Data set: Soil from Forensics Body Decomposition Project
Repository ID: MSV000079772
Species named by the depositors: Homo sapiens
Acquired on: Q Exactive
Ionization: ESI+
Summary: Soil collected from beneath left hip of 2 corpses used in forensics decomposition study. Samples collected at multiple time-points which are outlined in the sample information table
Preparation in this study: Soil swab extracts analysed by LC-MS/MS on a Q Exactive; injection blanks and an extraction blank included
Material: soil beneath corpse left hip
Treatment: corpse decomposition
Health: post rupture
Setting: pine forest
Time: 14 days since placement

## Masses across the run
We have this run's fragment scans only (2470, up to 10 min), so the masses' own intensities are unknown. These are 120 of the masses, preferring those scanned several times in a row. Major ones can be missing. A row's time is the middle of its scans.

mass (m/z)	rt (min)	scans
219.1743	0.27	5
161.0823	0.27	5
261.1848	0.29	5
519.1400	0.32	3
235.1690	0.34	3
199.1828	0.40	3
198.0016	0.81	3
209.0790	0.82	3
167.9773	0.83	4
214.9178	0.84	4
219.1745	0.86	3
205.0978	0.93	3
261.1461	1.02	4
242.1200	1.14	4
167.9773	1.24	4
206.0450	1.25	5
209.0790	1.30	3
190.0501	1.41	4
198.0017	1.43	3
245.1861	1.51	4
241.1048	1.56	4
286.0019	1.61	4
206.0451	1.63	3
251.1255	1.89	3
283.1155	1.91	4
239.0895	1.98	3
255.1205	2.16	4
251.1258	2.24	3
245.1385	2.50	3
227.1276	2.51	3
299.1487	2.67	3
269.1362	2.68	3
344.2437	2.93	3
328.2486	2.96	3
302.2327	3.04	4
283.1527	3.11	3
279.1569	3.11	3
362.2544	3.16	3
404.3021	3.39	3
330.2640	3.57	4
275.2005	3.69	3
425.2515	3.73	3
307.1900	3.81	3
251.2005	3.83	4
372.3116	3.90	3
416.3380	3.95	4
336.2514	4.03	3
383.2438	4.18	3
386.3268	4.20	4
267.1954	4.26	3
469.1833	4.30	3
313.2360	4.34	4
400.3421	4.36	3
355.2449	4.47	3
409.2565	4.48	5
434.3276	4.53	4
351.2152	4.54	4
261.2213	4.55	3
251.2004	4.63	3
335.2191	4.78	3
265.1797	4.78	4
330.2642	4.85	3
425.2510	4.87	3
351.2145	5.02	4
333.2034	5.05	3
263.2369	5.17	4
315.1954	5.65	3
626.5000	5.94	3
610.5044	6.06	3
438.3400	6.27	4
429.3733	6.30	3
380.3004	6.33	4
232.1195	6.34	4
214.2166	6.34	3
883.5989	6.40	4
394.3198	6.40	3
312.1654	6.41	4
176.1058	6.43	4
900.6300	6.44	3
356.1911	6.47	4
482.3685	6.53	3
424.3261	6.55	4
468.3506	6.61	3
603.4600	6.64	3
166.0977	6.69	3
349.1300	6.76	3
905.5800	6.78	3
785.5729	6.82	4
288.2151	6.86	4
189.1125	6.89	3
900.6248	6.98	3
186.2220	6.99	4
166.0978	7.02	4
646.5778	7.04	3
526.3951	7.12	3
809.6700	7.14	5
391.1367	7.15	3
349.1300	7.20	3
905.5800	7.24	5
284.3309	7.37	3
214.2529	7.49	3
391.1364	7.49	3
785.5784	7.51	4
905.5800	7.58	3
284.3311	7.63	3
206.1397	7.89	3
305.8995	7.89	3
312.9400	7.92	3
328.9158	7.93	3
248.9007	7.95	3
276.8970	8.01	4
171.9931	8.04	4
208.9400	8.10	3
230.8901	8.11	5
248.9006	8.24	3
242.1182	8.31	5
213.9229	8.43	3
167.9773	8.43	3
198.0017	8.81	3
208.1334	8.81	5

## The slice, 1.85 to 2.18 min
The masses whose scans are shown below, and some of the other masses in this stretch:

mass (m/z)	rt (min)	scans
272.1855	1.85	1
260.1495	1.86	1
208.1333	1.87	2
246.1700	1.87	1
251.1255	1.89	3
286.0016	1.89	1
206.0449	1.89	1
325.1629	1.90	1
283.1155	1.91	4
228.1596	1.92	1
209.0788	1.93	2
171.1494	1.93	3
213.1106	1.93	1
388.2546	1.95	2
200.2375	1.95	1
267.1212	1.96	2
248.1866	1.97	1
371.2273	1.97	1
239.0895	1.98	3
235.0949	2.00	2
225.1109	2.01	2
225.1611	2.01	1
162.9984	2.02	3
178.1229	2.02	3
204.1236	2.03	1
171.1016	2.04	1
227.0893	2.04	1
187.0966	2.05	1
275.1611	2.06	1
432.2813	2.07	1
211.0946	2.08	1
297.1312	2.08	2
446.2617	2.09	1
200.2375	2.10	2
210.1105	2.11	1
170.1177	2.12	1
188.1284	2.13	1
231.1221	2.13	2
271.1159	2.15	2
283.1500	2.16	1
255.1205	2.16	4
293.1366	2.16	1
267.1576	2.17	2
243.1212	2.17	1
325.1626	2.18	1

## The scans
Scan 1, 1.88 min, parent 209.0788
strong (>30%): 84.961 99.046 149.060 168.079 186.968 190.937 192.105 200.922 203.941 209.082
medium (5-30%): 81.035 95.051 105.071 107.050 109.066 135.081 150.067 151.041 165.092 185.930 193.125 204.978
Unassigned.

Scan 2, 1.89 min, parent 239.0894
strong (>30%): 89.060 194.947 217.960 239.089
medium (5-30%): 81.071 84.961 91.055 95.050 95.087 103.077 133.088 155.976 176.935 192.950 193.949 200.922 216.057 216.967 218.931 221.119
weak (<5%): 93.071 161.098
By mass alone: 95.087 C7H11+, 95.050 C6H7O+, 89.060 C4H9O2+, 81.071 C6H9+. Commonly read as 89.060 (polyethylene glycol unit), though other structures fit.

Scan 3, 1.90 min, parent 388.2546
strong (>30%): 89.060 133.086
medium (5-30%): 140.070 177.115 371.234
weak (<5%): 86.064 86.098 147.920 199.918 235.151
Composition C16H38NO9+; not identified further. Class: Organooxygen compounds.
Assigned peaks:
89.060 C4H9O2+
177.115 C11H15NO+•

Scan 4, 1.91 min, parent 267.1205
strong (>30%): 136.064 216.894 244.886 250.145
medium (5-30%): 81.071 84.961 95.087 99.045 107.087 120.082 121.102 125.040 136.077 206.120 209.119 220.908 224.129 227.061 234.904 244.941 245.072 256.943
By mass alone: 136.077 C8H10NO+, 99.045 C5H7O2+, 95.087 C7H11+, 81.071 C6H9+.

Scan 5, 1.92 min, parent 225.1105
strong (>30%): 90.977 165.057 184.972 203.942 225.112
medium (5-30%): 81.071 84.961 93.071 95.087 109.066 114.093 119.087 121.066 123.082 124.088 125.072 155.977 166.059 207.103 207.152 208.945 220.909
By mass alone: 95.087 C7H11+.

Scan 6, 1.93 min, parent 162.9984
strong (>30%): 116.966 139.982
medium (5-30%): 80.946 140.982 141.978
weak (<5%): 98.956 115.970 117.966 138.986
Reads as inorganic or metal-containing ion.

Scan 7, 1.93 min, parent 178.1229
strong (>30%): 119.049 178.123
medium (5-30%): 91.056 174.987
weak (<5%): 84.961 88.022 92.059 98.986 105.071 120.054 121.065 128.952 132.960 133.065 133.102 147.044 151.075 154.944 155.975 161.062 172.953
Composition C11H16NO+; not identified further.
Assigned peaks:
119.049 C8H7O+
121.065 C8H9O+
178.123 precursor

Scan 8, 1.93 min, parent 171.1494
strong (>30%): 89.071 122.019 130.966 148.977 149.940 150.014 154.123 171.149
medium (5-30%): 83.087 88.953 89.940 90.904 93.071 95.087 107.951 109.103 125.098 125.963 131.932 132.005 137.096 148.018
Tentative composition C9H19N2O+. This spectrum alone may not be enough to confirm it. Some main peaks are unassigned, so the spectrum may be mixed.

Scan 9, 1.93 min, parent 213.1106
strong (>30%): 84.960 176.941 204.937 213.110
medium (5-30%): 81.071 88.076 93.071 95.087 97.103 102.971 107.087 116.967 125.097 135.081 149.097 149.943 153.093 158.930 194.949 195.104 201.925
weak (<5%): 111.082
By mass alone: 88.076 C4H10NO+.

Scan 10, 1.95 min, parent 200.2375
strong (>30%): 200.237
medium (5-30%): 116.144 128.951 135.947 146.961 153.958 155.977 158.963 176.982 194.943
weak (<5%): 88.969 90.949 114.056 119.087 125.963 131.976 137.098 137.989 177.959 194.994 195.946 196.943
Reads as inorganic or metal-containing ion.

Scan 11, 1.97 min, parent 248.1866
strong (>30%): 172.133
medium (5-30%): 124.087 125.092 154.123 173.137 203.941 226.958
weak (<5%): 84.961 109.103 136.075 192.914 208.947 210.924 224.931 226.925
Tentative composition C12H26NO4+. Another ion of the same compound would help confirm this.
Assigned peaks:
154.123 C9H16NO+
172.133 C9H18NO2+

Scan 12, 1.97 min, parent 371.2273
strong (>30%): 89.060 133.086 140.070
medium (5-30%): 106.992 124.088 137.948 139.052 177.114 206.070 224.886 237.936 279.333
Tentative composition C16H35O9+. Another ion of the same compound would help confirm this.
Assigned peaks:
89.060 C4H9O2+

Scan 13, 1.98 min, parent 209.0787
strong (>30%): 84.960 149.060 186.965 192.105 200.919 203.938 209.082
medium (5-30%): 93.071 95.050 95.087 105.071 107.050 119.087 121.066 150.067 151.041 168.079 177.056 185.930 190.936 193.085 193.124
By mass alone: 95.087 C7H11+, 95.050 C6H7O+, 93.071 C7H9+.

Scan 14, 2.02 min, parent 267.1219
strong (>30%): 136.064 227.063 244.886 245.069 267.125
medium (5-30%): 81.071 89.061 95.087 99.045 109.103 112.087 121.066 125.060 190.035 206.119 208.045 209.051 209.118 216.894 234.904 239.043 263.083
By mass alone: 125.060 C7H9O2+, 121.066 C8H9O+, 99.045 C5H7O2+, 81.071 C6H9+.

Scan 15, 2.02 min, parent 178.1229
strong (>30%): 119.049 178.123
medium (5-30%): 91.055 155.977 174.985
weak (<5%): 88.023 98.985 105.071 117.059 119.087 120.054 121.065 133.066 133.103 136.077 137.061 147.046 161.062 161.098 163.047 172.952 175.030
Composition C11H16NO+; not identified further.
Assigned peaks:
91.055 C7H7+
119.049 C8H7O+
121.065 C8H9O+
178.123 precursor

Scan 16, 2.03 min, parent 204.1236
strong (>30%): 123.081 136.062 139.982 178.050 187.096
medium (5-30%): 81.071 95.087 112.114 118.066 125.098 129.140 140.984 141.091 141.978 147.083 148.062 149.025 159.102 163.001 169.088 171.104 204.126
Tentative composition C9H18NO4+. This scan alone may not settle the call.

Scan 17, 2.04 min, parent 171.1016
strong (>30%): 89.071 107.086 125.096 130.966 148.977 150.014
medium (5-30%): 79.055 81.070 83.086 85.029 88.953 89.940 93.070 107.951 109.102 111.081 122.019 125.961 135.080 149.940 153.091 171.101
Likely formula C9H14O3 ([M+H]+, ion C9H15O3+). Some main peaks are unassigned, so the spectrum may be mixed.

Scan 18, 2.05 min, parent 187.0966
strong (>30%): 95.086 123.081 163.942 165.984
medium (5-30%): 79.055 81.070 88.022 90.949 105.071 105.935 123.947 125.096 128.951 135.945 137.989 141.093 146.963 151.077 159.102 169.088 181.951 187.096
Likely formula C9H14O4 ([M+H]+, ion C9H15O4+).

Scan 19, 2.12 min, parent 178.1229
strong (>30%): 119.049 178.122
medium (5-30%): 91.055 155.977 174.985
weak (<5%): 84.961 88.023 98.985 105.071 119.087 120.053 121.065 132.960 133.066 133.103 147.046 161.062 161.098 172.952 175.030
Composition C11H16NO+; not identified further.
Assigned peaks:
91.055 C7H7+
119.049 C8H7O+
121.065 C8H9O+
178.122 precursor

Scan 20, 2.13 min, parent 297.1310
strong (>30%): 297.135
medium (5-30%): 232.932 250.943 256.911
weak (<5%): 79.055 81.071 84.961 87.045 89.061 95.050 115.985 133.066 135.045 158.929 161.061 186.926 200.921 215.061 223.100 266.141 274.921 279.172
By mass alone: 95.050 C6H7O+, 89.061 C4H9O2+, 87.045 C4H7O2+, 81.071 C6H9+, 79.055 C6H7+.

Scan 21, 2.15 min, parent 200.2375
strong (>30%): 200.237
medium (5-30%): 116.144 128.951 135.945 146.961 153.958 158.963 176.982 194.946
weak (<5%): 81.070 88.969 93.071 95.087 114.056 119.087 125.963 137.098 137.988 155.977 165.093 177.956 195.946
Reads as inorganic or metal-containing ion.

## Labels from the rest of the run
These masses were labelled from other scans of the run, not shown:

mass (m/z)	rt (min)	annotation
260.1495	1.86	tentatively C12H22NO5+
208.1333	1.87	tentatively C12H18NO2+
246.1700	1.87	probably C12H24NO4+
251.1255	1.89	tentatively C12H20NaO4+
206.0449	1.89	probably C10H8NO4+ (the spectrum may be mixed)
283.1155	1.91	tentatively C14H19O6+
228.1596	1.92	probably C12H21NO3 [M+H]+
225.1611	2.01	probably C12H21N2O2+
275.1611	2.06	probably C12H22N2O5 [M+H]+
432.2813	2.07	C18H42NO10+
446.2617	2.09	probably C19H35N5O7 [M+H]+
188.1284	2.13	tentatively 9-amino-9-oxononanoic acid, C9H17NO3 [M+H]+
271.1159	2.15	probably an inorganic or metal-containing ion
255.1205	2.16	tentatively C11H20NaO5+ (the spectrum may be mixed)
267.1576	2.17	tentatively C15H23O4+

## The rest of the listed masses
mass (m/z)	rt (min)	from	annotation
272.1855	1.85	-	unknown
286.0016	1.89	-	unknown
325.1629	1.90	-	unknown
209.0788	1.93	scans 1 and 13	unknown
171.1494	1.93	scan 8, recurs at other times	tentatively C9H19N2O+ (the spectrum may be mixed) (perhaps background, or a peak's tail)
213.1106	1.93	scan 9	unknown
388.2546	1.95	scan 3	C16H38NO9+
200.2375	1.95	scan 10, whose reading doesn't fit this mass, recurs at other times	unknown (perhaps background, or a peak's tail)
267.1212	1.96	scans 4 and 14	unknown
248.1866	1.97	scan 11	tentatively C12H26NO4+
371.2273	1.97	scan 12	tentatively C16H35O9+
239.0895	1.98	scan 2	unknown
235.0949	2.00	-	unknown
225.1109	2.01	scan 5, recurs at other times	unknown (perhaps background, or a peak's tail)
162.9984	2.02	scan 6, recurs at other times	probably an inorganic or metal-containing ion (perhaps background, or a peak's tail)
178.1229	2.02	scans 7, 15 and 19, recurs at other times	C11H16NO+ (perhaps background, or a peak's tail)
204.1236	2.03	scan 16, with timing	probably [M+NH4]+ of the molecule that gives 187.0966 (C9H14O4)
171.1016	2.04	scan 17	probably C9H14O3 [M+H]+ (the spectrum may be mixed)
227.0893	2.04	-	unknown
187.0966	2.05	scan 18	probably C9H14O4 [M+H]+
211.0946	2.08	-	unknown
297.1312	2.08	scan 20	unknown
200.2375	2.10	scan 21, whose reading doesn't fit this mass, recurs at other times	unknown (perhaps background, or a peak's tail)
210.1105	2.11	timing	probably [M+Na]+ of the molecule that gives 188.1284 (tentatively 9-amino-9-oxononanoic acid)
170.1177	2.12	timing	probably [M+H-H2O]+ of the molecule that gives 188.1284 (tentatively 9-amino-9-oxononanoic acid)
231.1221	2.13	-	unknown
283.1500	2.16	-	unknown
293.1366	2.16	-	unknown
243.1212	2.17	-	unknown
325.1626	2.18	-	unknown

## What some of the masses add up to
- At 2.05 min, 2 masses probably come from one molecule, C9H14O4: 187.0966 [M+H]+ and 204.1236 [M+NH4]+.
- At 2.13 min, 3 masses probably come from one molecule, tentatively 9-amino-9-oxononanoic acid (C9H17NO3): 188.1284 [M+H]+, 210.1105 [M+Na]+ and 170.1177 [M+H-H2O]+.